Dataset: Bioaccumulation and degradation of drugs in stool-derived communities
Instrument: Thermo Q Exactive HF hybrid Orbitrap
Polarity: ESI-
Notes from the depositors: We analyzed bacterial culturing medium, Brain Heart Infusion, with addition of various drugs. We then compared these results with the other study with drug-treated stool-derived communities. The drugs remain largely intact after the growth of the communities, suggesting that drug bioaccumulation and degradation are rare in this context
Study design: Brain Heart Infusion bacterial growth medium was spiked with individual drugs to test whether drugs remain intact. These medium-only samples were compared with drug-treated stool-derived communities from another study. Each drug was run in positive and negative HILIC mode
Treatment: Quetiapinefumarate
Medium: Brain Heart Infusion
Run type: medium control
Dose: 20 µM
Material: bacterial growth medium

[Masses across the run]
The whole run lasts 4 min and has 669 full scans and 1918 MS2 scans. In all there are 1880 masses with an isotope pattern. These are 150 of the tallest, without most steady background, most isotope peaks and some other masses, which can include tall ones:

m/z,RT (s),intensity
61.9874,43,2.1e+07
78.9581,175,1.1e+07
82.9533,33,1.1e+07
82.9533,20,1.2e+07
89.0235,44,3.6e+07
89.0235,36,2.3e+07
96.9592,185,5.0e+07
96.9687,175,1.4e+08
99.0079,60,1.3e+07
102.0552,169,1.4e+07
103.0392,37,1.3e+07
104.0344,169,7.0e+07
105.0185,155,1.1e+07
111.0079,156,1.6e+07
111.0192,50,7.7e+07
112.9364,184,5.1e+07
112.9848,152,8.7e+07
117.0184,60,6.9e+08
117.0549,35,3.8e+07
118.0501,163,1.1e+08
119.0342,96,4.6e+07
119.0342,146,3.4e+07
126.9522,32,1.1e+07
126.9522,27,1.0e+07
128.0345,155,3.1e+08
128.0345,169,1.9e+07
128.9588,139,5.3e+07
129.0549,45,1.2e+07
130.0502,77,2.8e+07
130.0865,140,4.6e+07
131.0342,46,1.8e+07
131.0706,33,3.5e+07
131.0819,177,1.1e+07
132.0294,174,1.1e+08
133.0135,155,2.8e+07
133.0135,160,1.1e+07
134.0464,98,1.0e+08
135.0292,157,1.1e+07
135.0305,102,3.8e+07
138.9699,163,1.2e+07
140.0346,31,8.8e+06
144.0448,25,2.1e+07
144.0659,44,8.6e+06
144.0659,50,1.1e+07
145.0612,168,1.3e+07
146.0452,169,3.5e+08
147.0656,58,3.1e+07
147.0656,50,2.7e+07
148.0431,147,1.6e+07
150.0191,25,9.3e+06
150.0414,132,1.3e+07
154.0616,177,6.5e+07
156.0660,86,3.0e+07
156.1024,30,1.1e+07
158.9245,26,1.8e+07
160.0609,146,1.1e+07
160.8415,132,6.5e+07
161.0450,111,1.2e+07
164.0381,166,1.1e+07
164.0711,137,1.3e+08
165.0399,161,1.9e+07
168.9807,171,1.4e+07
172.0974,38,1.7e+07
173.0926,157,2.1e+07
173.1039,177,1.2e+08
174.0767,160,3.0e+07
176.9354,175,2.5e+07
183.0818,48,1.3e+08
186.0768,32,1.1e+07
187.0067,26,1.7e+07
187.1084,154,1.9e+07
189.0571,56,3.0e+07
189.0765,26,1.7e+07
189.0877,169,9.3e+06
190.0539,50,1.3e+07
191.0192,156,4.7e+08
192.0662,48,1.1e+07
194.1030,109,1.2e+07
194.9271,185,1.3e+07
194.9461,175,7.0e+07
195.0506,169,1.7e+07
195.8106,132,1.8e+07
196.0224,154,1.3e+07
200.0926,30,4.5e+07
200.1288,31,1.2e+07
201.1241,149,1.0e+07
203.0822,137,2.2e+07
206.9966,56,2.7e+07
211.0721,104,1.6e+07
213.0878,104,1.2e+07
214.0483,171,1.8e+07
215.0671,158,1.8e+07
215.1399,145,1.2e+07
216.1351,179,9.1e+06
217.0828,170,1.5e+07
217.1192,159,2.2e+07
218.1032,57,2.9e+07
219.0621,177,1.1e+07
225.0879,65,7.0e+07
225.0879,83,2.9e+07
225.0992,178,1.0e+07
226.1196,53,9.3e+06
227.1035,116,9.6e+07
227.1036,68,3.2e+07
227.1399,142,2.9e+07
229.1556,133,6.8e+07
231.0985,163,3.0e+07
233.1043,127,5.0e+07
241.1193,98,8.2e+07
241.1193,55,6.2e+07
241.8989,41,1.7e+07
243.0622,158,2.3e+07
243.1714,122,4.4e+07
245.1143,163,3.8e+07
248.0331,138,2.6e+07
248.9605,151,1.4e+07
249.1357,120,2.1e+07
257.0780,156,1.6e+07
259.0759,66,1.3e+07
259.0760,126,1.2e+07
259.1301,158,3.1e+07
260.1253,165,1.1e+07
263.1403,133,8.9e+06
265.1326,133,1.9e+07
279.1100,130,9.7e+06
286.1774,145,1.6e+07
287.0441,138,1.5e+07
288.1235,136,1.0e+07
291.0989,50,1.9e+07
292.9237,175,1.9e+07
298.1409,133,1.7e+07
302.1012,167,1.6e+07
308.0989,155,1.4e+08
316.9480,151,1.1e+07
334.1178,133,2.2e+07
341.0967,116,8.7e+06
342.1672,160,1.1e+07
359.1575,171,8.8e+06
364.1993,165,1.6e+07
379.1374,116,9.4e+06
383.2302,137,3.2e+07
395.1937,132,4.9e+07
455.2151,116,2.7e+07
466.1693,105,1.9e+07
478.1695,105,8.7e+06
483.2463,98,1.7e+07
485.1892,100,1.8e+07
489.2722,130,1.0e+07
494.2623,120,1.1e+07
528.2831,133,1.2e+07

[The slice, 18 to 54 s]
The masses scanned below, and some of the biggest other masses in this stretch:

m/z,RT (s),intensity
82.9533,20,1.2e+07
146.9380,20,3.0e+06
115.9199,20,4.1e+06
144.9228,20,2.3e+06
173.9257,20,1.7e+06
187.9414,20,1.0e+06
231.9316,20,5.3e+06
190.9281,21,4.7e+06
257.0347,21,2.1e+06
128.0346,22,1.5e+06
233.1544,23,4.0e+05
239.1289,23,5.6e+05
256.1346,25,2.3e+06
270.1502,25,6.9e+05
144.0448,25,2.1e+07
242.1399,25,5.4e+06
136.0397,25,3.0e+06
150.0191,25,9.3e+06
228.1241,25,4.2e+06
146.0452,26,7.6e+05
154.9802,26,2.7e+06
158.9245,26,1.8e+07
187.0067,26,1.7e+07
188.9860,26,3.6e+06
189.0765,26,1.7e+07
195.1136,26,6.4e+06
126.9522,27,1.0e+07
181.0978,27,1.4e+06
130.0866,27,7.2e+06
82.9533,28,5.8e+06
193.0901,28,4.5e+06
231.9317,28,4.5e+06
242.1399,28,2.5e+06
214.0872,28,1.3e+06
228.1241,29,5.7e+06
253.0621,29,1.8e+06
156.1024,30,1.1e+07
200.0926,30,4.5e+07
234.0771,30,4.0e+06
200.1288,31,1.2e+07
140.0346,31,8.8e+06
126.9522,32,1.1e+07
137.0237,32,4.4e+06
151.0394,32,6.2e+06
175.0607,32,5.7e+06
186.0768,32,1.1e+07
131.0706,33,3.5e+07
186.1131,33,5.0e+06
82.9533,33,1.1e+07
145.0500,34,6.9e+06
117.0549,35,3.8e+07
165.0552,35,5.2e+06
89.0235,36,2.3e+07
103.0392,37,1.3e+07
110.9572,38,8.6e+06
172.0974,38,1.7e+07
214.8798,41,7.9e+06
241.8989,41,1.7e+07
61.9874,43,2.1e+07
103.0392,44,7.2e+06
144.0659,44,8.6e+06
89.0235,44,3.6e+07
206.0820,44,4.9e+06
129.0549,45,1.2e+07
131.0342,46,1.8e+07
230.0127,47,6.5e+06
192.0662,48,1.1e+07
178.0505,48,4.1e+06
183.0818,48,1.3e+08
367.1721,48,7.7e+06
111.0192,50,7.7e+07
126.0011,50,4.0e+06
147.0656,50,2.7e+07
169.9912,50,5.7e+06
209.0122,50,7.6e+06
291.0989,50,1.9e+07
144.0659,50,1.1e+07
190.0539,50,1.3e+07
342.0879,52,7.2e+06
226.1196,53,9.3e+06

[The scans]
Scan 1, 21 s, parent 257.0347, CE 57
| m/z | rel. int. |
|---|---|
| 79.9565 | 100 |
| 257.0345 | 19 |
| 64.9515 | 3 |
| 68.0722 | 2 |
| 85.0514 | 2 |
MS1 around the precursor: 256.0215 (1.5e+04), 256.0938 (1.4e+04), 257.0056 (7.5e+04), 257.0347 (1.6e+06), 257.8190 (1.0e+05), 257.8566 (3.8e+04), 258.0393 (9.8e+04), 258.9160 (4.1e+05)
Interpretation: Reads as inorganic or metal-containing ion.

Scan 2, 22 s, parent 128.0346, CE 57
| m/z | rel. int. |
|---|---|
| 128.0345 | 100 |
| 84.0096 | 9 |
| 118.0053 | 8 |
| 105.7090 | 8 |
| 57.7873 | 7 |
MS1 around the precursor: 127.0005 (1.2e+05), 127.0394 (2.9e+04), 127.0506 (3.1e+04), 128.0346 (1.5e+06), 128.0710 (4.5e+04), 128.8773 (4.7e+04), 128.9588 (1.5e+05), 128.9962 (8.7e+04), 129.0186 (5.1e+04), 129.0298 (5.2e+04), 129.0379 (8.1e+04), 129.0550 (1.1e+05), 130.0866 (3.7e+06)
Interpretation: Ion formula probably C5H6NO3-. This ion alone may not settle the call.

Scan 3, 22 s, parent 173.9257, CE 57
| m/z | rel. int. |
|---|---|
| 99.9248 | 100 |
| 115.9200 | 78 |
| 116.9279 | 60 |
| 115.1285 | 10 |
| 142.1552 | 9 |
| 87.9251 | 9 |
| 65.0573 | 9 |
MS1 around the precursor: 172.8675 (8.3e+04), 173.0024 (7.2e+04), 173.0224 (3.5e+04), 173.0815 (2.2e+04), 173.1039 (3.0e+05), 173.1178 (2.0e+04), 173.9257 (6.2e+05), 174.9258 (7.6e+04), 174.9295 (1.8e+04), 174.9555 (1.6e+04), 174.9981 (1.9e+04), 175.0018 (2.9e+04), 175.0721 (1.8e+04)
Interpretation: Reads as metal adduct ion.

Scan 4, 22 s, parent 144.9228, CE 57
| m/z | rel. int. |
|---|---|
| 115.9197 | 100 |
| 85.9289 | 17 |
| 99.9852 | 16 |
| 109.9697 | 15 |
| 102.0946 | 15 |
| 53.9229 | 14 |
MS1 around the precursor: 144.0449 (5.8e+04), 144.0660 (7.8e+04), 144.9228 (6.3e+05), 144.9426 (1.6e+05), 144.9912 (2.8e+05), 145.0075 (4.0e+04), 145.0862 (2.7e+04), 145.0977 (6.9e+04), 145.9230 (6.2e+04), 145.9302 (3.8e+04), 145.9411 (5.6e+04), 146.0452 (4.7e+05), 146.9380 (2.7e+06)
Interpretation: Reads as inorganic or metal-containing ion. The spectrum may be mixed.

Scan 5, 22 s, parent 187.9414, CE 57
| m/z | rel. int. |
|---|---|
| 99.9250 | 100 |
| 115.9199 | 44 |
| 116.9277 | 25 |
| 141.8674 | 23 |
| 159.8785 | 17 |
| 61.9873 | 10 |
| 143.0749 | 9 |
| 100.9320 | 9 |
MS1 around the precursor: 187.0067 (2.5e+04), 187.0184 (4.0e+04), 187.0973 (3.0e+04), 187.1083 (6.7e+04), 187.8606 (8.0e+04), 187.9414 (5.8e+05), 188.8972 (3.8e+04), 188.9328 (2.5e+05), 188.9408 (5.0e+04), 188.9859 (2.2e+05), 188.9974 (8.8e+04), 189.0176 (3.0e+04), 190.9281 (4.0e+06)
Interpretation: Reads as inorganic or metal-containing ion.

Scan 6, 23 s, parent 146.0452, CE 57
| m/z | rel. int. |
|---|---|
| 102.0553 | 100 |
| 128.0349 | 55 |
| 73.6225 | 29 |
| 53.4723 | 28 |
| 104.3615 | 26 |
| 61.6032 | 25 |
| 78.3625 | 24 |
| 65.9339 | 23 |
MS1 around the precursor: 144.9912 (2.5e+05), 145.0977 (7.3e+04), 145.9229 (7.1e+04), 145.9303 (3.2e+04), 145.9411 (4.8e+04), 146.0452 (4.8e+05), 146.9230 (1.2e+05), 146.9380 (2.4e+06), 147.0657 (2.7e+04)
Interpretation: Ion C5H8NO4-, likely [M-H]- of C5H9NO4; structure open.
Ranked candidates for C5H9NO4 [M-H]-: glutamic acid, NC(CCC(=O)O)C(=O)O (48%); threo-beta-Methylaspartic acid, CC(C(=O)O)C(N)C(=O)O (7%); 3-Aminopentanedioic acid, NC(CC(=O)O)CC(=O)O (7%); N-methyl-d-aspartic acid, CNC(CC(=O)O)C(=O)O (4%); none of these (34%)
Fragment ions: 128.0349 C5H6NO3- (H2O lost); 102.0553 C4H8NO2- (CO2 lost)

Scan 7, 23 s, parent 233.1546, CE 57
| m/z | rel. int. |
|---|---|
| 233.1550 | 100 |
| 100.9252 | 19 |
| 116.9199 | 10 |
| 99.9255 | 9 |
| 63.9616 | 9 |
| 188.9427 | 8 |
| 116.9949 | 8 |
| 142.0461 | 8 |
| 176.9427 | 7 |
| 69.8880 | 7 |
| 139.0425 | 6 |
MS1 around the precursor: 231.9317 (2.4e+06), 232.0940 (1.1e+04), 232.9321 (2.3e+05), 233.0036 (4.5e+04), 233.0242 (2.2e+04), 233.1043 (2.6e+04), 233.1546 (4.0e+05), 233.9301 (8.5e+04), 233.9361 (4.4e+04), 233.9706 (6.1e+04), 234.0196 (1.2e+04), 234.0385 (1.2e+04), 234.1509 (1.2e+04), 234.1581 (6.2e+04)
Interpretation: Ion formula probably C15H21O2-. This scan alone may not settle the call.

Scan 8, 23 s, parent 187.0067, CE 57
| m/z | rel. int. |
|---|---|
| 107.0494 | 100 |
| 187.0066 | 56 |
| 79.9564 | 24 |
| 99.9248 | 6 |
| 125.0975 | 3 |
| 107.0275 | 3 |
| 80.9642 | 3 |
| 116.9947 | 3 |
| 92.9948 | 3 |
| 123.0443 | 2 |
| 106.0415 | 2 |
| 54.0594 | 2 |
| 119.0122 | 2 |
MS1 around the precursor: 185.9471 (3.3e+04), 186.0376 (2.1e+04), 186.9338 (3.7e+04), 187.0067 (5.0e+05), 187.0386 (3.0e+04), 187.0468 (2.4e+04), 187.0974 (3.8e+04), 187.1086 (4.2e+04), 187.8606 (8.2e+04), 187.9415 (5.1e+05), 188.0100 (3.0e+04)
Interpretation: Likely p-Cresol sulfate, Cc1ccc(OS(=O)(=O)O)cc1 (C7H8O4S, [M-H]-). Class: Organic sulfuric acids and derivatives.
Ranked candidates for C7H8O4S [M-H]-: p-Cresol sulfate, Cc1ccc(OS(=O)(=O)O)cc1 (72%); o-cresol sulfate, Cc1ccccc1OS(=O)(=O)O (5%); none of these (23%)
Fragment ions: 187.0066 C7H7O4S- (precursor); 107.0494 C7H7O- (SO3 lost)

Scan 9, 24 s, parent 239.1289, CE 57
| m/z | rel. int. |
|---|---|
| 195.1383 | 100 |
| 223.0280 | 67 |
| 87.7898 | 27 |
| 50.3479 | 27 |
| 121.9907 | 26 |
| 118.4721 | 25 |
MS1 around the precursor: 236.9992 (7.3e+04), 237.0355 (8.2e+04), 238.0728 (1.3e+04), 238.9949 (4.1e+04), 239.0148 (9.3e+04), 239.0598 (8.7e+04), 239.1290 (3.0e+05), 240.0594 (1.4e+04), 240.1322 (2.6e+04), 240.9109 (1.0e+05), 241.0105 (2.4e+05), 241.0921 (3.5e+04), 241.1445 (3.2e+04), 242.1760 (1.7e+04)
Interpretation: Ion formula probably C13H19O4-. This scan alone may not settle the call. Some main peaks are unassigned, so the spectrum may be mixed.

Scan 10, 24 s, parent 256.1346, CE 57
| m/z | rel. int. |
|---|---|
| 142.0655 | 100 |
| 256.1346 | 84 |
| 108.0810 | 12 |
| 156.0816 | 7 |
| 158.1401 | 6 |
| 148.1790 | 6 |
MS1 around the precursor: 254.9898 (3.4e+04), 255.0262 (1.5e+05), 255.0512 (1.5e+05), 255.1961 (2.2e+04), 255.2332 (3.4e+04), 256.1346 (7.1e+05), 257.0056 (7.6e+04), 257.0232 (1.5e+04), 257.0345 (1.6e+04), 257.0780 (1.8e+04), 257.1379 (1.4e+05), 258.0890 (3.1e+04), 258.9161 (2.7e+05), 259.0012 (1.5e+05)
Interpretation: Ion formula probably C16H18NO2-.
Fragment ions: 256.1346 C16H18NO2- (precursor); 156.0816 C11H10N- (C5H8O2 lost); 142.0655 C10H8N- (C6H10O2 lost); 108.0810 C7H10N- (C9H8O2 lost)

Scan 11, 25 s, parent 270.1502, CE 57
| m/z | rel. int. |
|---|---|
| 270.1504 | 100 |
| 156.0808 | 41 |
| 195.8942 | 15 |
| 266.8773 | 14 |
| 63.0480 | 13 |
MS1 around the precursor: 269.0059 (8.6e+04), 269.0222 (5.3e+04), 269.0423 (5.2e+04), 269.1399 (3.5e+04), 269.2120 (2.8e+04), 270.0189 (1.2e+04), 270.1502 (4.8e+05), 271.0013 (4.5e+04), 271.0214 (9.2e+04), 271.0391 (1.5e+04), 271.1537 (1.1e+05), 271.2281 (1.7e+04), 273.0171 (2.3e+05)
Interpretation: Ion formula probably C17H20NO2-. This scan alone may not settle the call.

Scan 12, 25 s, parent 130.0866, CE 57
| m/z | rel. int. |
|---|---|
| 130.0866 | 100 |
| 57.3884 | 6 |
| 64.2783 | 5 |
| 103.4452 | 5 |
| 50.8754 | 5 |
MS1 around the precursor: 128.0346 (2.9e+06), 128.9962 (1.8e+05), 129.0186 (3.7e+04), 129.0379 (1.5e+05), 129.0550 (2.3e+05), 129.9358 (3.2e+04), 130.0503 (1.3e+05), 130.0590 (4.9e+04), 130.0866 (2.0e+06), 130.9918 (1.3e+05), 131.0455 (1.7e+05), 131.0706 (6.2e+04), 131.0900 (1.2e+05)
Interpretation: Ion formula probably C6H12NO2-. This scan alone may not settle the call.

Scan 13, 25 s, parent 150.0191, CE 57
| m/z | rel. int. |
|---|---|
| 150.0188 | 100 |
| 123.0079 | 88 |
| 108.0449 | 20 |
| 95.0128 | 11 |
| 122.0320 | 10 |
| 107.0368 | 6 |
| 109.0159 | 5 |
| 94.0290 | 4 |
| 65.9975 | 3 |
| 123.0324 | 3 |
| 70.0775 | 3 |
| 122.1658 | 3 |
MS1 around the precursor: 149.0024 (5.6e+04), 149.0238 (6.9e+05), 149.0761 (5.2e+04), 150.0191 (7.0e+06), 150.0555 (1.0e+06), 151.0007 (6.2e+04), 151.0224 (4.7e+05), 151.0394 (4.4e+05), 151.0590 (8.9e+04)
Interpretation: Ion formula probably C7H4NO3-.
Ranked candidates for C7H5NO3 [M-H]-: N-(3,6-dioxocyclohexa-1,4-dien-1-yl)formamide, O=CNC1=CC(=O)C=CC1=O (7%); 1,3-benzoxazole-4,7-diol, Oc1ccc(O)c2ocnc12 (6%); O=CNC1=CC(=O)C(=O)C=C1 (in silico) (5%); 1,3-benzoxazole-6,7-diol, Oc1ccc2ncoc2c1O (3%); none of these (79%)
Fragment ions: 150.0188 C7H4NO3- (precursor); 95.0128 C5H3O2- (C2HNO lost); 94.0290 C5H4NO- (C2O2 lost)

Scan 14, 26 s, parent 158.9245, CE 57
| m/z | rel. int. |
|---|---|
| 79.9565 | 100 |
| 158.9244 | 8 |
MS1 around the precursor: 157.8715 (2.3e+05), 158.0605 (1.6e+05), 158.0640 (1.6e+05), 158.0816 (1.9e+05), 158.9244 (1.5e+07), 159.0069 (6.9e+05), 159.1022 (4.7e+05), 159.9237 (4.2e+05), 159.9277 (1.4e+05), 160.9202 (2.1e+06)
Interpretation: Likely (sulfodisulfanyl)methane, CSSS(=O)(=O)O (CH4O3S3, [M-H]-).
Ranked candidates for CH4O3S3 [M-H]-: (sulfodisulfanyl)methane, CSSS(=O)(=O)O (74%); none of these (26%)

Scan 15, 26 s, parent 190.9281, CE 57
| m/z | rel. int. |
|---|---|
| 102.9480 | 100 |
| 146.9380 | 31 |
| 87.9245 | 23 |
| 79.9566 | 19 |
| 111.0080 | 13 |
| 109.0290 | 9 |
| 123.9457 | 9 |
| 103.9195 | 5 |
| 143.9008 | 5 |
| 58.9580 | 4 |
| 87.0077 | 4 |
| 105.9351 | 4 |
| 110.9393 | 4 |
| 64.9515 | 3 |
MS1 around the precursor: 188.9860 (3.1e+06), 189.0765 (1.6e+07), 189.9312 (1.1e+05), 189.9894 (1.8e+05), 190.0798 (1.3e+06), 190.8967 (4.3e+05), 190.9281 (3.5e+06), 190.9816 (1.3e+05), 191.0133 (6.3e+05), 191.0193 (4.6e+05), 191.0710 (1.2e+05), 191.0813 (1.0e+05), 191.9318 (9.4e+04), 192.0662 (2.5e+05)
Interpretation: Reads as inorganic or metal-containing ion.

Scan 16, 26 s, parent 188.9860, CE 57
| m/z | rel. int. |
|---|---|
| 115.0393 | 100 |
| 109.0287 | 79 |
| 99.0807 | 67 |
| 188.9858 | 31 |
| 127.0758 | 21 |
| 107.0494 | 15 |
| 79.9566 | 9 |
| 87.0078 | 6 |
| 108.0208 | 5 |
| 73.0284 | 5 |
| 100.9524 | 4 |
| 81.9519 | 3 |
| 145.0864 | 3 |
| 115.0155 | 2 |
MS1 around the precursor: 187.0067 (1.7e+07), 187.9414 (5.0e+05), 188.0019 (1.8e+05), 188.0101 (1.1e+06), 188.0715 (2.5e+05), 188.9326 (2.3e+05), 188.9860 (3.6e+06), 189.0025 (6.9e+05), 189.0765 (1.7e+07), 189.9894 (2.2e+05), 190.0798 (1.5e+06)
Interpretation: Ion C6H5O5S-, likely [M-H]- of C6H6O5S; structure open. The spectrum may be mixed.

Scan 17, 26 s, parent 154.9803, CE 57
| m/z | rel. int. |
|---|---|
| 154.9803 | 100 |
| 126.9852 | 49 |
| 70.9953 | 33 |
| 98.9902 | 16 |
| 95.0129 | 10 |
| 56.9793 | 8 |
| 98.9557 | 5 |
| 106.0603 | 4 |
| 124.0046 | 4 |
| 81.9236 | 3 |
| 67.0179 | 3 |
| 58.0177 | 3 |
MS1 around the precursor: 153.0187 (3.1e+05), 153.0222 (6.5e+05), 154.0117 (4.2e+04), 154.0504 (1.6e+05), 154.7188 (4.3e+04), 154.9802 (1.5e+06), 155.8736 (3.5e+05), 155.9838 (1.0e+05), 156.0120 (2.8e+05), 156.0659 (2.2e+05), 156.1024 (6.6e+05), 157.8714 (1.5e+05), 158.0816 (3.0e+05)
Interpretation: Ion C6H3O3S-, likely [M-H]- of C6H4O3S; structure open.
Ranked candidates for C6H4O3S [M-H]-: 2-hydroxy-6-sulfanylcyclohexa-2,5-diene-1,4-dione, O=C1C=C(O)C(=O)C(S)=C1 (19%); 2-hydroxy-3-sulfanylcyclohexa-2,5-diene-1,4-dione, O=C1C=CC(=O)C(S)=C1O (19%); thieno[3,2-b]furan-2,5-diol, Oc1cc2sc(O)cc2o1 (4%); none of these (58%)
Fragment ions: 154.9803 C6H3O3S- (precursor); 126.9852 C5H3O2S- (CO lost); 98.9902 C4H3OS- (C2O2 lost); 95.0129 C5H3O2- (COS lost); 70.9953 C3H3S- (C3O3 lost); 67.0179 C4H3O- (C2O2S lost); 56.9793 C2HS- (C4H2O3 lost)

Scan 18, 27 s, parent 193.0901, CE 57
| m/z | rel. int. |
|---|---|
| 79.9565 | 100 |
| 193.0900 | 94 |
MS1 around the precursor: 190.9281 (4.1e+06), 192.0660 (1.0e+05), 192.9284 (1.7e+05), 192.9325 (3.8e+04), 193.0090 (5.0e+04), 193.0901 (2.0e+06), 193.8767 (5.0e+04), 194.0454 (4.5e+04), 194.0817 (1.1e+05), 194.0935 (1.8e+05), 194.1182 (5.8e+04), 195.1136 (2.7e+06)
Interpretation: [M-H]- of C8H18O3S; best candidate, uncertain: octane-1-sulfonic acid, CCCCCCCCS(=O)(=O)O. Class: Organic sulfonic acids and derivatives.
Ranked candidates for C8H18O3S [M-H]-: octane-1-sulfonic acid, CCCCCCCCS(=O)(=O)O (66%); none of these (34%)

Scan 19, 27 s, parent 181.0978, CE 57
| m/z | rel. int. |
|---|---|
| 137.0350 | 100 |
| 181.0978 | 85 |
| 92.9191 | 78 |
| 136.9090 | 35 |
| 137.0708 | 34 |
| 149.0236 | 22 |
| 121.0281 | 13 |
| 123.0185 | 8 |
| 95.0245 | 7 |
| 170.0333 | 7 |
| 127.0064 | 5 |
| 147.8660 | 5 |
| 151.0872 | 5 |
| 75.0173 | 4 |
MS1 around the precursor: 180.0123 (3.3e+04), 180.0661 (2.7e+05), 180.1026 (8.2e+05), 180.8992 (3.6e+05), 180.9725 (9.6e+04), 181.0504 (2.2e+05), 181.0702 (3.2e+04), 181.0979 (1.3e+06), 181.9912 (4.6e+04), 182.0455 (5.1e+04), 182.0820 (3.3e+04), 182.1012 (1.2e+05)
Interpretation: Ion C9H13N2O2-, likely [M-H]- of C9H14N2O2; structure open.
Ranked candidates for C9H14N2O2 [M-H]-: 5-pentan-2-yl-1H-pyrimidine-2,4-dione, CCCC(C)c1c[nH]c(=O)[nH]c1=O (26%); CCC1(CC)C(=O)NC(=O)N=C1C (in silico) (7%); 6-methyl-5-(2-methylpropyl)-1H-pyrimidine-2,4-dione, Cc1[nH]c(=O)[nH]c(=O)c1CC(C)C (5%); 5,5-diethyl-2-methyl-1H-pyrimidine-4,6-dione, CCC1(CC)C(=O)N=C(C)NC1=O (3%); none of these (59%)
Fragment ions: 181.0978 C9H13N2O2- (precursor); 151.0872 C8H11N2O- (CH2O lost); 137.0708 C7H9N2O- (C2H4O lost); 137.0350 C6H5N2O2- (C3H8 lost); 123.0185 C5H3N2O2- (C4H10 lost); 121.0281 C7H5O2- (C2H8N2 lost); 95.0245 C4H3N2O- (C5H10O lost)

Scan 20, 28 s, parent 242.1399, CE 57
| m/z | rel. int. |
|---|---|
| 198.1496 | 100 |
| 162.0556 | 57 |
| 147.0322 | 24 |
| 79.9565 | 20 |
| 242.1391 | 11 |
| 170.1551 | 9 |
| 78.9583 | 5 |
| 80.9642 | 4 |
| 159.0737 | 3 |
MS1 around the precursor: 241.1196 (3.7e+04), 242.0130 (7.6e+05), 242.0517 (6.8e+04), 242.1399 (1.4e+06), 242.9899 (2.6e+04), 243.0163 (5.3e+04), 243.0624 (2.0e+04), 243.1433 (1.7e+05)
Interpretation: Ion formula probably C12H20NO4-.
Fragment ions: 242.1391 C12H20NO4- (precursor); 198.1496 C11H20NO2- (CO2 lost); 170.1551 C10H20NO- (C2O3 lost); 162.0556 C9H8NO2-

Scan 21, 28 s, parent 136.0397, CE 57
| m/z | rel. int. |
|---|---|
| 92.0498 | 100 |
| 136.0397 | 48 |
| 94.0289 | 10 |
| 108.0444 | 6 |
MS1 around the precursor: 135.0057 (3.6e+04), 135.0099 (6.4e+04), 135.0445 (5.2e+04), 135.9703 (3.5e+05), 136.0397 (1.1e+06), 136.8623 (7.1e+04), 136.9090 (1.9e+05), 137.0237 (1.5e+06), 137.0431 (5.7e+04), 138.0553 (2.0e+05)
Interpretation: Ion C7H6NO2-, likely [M-H]- of C7H7NO2; structure open.
Ranked candidates for C7H7NO2 [M-H]-: 3-Pyridylacetic acid, O=C(O)Cc1cccnc1 (37%); 2-Pyridylacetic acid, O=C(O)Cc1ccccn1 (8%); none of these (55%)
Fragment ions: 136.0397 C7H6NO2- (precursor); 108.0444 C6H6NO- (CO lost); 94.0289 C5H4NO- (C2H2O lost); 92.0498 C6H6N- (CO2 lost)

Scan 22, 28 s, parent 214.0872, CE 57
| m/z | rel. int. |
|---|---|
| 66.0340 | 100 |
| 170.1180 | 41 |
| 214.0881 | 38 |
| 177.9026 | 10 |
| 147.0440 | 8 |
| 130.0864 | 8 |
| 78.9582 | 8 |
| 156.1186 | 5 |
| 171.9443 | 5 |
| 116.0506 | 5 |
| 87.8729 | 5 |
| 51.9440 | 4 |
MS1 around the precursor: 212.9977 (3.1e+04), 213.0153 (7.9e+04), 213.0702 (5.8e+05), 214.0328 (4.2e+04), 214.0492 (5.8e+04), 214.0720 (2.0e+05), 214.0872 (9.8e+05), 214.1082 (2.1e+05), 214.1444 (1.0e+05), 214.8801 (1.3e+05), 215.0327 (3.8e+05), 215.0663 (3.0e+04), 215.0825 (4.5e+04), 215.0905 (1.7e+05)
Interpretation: Likely 3-phenyl-2-pyrrolylpropanoic acid, O=C(O)C(Cc1ccccc1)n1cccc1 (C13H13NO2, [M-H]-).
Ranked candidates for C13H13NO2 [M-H]-: 3-phenyl-2-pyrrolylpropanoic acid, O=C(O)C(Cc1ccccc1)n1cccc1 (78%); none of these (22%)
Fragment ions: 214.0881 C13H12NO2- (precursor); 147.0440 C9H7O2- (C4H5N lost); 116.0506 C8H6N- (C5H6O2 lost); 66.0340 C4H4N- (C9H8O2 lost)

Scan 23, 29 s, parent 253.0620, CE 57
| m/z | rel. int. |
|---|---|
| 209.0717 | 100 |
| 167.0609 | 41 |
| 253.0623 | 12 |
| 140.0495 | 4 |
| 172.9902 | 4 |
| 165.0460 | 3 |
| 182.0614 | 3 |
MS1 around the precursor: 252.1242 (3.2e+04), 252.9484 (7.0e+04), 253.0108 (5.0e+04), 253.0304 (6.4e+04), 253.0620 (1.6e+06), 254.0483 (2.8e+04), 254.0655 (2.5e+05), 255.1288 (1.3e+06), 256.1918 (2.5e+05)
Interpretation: [M-H]- of C14H10N2O3; best candidate, uncertain: 9H-Pyrido(3,4-b)indole-3-carboxylic acid, 1-acetyl-, CC(=O)c1nc(C(=O)O)cc2c1[nH]c1ccccc12. Class: Harmala alkaloids.
Ranked candidates for C14H10N2O3 [M-H]-: 9H-Pyrido(3,4-b)indole-3-carboxylic acid, 1-acetyl-, CC(=O)c1nc(C(=O)O)cc2c1[nH]c1ccccc12 (65%); 1-acetylpyrido[3,4-b]indole-1-carboxylic acid, CC(=O)C1(C(=O)O)N=CC=C2C1=Nc1ccccc12 (6%); 6-acetyl-9H-pyrido[3,4-b]indole-3-carboxylic acid, CC(=O)c1ccc2[nH]c3cnc(C(=O)O)cc3c2c1 (3%); none of these (26%)
Fragment ions: 253.0623 C14H9N2O3- (precursor); 209.0717 C13H9N2O- (CO2 lost); 167.0609 C11H7N2- (C3H2O3 lost); 140.0495 C10H6N- (C4H3NO3 lost)

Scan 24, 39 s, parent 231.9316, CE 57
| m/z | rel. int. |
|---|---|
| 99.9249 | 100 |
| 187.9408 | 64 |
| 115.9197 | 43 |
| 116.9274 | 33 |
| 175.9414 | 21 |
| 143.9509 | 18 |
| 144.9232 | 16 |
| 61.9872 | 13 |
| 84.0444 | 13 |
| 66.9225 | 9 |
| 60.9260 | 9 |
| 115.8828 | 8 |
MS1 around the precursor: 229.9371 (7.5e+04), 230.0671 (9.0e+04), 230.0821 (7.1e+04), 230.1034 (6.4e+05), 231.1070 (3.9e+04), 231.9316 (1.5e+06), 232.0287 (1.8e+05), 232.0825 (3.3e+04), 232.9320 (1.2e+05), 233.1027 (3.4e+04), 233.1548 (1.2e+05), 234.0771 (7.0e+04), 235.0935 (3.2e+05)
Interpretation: Reads as inorganic or metal-containing ion.

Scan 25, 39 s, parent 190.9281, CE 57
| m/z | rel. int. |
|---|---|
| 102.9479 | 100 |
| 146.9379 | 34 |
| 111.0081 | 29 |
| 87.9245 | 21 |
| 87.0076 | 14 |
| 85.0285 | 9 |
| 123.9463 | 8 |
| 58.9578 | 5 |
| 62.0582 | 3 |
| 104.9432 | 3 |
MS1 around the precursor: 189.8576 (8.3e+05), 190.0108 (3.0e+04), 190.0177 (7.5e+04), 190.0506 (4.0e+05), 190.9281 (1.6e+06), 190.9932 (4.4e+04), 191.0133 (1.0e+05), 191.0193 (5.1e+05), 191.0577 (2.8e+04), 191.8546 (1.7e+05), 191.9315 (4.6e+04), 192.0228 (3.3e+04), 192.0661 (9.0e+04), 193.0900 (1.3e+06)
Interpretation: Reads as inorganic or metal-containing ion.

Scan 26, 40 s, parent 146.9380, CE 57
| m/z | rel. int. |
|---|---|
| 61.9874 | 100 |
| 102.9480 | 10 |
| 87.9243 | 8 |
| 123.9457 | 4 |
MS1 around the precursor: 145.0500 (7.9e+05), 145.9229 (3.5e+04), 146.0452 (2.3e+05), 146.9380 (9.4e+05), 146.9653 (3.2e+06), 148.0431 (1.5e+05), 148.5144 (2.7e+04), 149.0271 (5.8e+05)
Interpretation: Reads as inorganic or metal-containing ion. This scan alone may not settle the call. The spectrum may be mixed.

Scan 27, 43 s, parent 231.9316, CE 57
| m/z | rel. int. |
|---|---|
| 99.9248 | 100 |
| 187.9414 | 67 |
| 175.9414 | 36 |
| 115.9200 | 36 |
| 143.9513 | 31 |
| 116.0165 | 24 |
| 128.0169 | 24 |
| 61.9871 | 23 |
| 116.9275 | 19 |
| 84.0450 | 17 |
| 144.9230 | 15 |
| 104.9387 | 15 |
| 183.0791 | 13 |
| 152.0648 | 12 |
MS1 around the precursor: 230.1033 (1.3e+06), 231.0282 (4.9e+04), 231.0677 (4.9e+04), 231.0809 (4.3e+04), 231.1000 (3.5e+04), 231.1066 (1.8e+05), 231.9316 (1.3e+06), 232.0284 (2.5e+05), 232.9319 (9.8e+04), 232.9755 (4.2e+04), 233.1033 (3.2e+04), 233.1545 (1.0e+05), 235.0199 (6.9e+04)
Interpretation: Reads as inorganic or metal-containing ion.

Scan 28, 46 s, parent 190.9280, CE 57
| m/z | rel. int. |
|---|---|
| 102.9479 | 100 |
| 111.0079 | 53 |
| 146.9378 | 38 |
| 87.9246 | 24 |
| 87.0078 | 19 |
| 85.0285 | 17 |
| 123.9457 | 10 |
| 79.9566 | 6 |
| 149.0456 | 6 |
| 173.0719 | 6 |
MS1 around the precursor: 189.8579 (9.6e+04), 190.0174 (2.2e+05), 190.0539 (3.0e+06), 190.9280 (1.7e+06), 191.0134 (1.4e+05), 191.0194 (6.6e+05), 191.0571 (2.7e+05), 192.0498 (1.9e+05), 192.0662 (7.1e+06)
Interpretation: Reads as inorganic or metal-containing ion.

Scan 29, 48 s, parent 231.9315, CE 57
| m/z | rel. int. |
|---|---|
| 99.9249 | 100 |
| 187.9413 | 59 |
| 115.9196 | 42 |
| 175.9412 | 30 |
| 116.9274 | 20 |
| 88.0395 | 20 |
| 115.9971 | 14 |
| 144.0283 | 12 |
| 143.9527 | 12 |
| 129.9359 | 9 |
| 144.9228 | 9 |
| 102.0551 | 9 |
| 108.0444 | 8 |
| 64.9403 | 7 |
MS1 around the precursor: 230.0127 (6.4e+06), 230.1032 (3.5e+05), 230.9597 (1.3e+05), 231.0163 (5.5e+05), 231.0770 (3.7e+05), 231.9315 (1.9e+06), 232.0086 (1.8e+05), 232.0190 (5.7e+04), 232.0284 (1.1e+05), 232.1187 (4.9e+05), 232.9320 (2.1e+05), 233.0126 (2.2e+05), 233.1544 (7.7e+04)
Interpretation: Reads as inorganic or metal-containing ion.

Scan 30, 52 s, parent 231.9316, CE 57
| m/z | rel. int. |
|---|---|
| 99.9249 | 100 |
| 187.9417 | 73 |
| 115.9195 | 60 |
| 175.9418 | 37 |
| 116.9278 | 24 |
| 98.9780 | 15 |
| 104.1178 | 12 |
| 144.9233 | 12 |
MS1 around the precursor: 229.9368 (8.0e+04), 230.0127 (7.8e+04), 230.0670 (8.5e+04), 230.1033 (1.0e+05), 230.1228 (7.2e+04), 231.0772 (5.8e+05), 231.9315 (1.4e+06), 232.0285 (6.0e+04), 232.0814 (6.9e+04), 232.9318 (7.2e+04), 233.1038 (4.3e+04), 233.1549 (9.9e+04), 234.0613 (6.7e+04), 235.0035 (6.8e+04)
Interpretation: Reads as inorganic or metal-containing ion.

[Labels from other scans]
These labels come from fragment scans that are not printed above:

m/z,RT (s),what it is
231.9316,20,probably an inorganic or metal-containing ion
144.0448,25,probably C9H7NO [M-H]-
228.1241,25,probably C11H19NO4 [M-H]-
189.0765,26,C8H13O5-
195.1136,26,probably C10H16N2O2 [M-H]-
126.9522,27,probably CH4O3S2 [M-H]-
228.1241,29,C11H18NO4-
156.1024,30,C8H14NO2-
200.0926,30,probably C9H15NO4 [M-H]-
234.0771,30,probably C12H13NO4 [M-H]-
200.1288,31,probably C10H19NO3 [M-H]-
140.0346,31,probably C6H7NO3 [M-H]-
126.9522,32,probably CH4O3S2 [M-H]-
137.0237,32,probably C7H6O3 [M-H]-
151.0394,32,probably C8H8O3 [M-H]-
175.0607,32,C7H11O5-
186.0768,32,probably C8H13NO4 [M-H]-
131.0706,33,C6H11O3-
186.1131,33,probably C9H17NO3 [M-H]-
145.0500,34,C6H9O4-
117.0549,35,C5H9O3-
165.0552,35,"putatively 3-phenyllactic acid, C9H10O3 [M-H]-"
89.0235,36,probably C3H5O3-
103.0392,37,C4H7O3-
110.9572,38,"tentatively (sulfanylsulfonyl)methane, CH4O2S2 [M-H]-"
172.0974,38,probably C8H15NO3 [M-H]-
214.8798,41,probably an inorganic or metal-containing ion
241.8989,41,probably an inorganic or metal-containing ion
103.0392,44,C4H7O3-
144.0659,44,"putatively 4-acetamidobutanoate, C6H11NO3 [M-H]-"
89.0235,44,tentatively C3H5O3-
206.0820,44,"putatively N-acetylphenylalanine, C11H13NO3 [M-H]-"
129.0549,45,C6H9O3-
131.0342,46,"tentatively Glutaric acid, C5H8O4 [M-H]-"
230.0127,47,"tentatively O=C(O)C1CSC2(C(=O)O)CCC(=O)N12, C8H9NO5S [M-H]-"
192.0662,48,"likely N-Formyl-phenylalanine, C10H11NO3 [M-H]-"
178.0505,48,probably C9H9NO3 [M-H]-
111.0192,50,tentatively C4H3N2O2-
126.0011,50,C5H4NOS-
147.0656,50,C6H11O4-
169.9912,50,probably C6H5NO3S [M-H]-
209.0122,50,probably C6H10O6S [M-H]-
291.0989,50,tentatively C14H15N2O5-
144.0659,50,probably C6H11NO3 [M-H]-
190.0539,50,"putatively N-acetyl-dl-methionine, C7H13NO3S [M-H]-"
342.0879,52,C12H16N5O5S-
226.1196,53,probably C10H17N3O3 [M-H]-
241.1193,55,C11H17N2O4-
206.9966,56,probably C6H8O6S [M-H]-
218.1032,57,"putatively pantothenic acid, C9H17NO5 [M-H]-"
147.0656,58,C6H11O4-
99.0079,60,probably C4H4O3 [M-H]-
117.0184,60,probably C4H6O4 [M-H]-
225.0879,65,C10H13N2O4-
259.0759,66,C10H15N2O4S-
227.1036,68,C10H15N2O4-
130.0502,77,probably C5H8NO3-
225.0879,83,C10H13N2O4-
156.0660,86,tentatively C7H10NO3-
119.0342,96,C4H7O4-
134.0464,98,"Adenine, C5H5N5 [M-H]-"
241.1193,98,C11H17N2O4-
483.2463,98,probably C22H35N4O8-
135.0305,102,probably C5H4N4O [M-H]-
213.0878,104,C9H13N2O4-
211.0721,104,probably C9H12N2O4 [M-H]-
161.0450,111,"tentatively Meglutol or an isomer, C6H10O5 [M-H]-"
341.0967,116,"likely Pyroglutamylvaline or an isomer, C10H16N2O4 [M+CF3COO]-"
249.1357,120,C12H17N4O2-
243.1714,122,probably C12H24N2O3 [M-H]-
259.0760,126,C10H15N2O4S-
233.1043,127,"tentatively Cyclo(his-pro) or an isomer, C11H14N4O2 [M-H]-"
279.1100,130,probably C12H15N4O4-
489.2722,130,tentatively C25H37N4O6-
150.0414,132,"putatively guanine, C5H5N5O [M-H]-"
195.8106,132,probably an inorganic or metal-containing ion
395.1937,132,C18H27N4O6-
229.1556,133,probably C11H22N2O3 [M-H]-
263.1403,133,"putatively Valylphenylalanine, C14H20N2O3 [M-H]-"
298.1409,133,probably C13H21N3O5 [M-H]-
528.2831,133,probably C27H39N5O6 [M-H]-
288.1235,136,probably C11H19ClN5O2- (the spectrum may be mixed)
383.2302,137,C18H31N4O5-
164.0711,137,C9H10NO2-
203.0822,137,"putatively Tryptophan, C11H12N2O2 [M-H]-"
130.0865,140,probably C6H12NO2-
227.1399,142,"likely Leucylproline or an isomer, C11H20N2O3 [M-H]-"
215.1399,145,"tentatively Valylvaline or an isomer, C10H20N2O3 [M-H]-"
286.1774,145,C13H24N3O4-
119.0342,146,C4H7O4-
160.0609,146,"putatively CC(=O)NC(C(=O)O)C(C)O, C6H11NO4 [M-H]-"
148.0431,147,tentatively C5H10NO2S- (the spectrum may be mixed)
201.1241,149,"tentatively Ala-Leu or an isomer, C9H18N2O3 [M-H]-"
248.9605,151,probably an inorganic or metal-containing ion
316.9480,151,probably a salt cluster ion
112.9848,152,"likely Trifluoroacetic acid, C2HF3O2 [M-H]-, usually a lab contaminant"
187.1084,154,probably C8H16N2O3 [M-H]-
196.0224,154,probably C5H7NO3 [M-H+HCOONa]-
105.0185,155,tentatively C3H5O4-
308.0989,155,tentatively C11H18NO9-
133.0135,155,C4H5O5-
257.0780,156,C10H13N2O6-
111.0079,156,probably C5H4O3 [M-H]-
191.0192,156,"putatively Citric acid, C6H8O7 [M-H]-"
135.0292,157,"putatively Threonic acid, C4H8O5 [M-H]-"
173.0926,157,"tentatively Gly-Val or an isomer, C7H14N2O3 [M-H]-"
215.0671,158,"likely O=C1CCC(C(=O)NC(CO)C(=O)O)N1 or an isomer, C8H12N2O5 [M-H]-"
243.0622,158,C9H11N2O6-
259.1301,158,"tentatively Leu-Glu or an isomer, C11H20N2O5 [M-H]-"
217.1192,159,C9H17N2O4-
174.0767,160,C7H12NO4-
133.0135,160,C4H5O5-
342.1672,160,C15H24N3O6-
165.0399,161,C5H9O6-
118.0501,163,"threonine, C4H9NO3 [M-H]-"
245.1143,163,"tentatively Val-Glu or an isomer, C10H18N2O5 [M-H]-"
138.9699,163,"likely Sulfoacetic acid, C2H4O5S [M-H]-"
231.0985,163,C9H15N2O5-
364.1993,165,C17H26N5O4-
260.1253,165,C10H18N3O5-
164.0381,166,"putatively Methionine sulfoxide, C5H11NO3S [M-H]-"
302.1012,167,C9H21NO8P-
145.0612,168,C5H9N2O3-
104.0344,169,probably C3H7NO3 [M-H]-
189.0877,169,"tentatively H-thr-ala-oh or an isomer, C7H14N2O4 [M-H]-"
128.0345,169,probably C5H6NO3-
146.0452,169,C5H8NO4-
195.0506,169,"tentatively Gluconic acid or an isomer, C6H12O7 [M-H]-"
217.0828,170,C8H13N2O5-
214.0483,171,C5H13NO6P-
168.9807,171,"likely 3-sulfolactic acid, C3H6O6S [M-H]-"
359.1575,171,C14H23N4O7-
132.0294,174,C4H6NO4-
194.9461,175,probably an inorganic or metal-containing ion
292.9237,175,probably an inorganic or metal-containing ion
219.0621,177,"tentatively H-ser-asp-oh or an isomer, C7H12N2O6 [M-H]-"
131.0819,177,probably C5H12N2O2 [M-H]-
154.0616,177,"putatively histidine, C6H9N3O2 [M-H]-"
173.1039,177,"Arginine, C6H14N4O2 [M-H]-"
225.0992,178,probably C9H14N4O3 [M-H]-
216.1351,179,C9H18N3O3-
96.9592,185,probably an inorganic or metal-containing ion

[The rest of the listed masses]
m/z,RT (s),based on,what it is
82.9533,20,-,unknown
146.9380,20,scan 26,probably an inorganic or metal-containing ion
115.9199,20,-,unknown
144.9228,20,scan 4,probably an inorganic or metal-containing ion
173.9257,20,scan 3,probably a metal adduct ion
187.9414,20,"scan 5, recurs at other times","probably an inorganic or metal-containing ion (perhaps background, or a peak's tail)"
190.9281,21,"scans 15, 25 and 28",probably an inorganic or metal-containing ion
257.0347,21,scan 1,probably an inorganic or metal-containing ion
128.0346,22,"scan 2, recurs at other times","tentatively C5H6NO3- (perhaps background, or a peak's tail)"
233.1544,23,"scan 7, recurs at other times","tentatively C15H21O2- (perhaps background, or a peak's tail)"
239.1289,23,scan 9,tentatively C13H19O4- (the spectrum may be mixed)
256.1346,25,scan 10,tentatively C16H18NO2-
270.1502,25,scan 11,tentatively C17H20NO2-
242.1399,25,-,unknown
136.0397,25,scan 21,probably C7H7NO2 [M-H]-
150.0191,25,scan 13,tentatively C7H4NO3-
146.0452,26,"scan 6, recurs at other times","probably C5H9NO4 [M-H]- (perhaps background, or a peak's tail)"
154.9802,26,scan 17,probably C6H4O3S [M-H]-
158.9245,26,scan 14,"likely (sulfodisulfanyl)methane, CH4O3S3 [M-H]-"
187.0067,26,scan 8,"likely p-Cresol sulfate, C7H8O4S [M-H]-"
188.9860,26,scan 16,probably C6H6O5S [M-H]- (the spectrum may be mixed)
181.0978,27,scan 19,probably C9H14N2O2 [M-H]-
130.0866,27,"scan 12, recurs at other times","tentatively C6H12NO2- (perhaps background, or a peak's tail)"
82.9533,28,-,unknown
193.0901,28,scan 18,"tentatively octane-1-sulfonic acid, C8H18O3S [M-H]-, usually a lab contaminant"
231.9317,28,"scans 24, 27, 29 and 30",probably an inorganic or metal-containing ion
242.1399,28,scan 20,tentatively C12H20NO4-
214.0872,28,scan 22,"likely 3-phenyl-2-pyrrolylpropanoic acid, C13H13NO2 [M-H]-"
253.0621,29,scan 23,"tentatively 9H-Pyrido(3,4-b)indole-3-carboxylic acid, 1-acetyl-, C14H10N2O3 [M-H]-"
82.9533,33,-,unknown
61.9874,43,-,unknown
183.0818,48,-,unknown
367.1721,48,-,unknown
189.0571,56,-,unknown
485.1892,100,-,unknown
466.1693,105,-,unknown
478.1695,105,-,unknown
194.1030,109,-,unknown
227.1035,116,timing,probably [M-H]- of the molecule that gives 341.0967 (likely Pyroglutamylvaline or an isomer)
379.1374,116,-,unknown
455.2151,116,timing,probably [2M-H]- of the molecule that gives 341.0967 (likely Pyroglutamylvaline or an isomer)
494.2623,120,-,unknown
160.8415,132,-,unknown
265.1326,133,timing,probably [M+Cl]- of the molecule that gives 229.1556 (C11H22N2O3)
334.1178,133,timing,probably [M+Cl]- of the molecule that gives 298.1409 (C13H21N3O5)
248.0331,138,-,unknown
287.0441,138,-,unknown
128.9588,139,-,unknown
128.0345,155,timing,probably [M-H]- of the molecule that gives 196.0224 (C5H7NO3)
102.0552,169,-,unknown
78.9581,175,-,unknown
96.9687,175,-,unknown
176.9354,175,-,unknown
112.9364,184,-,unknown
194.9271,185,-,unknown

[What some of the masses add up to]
- At 116 s, 3 masses probably come from one molecule, likely Pyroglutamylvaline or an isomer (C10H16N2O4): 341.0967 [M+CF3COO]-, 227.1035 [M-H]- and 455.2151 [2M-H]-.
- At 133 s, 2 masses probably come from one molecule, C11H22N2O3: 229.1556 [M-H]- and 265.1326 [M+Cl]-.
- At 133 s, 2 masses probably come from one molecule, C13H21N3O5: 298.1409 [M-H]- and 334.1178 [M+Cl]-.
- At 154 s, 2 masses probably come from one molecule, C5H7NO3: 196.0224 [M-H+HCOONa]- and 128.0345 [M-H]-.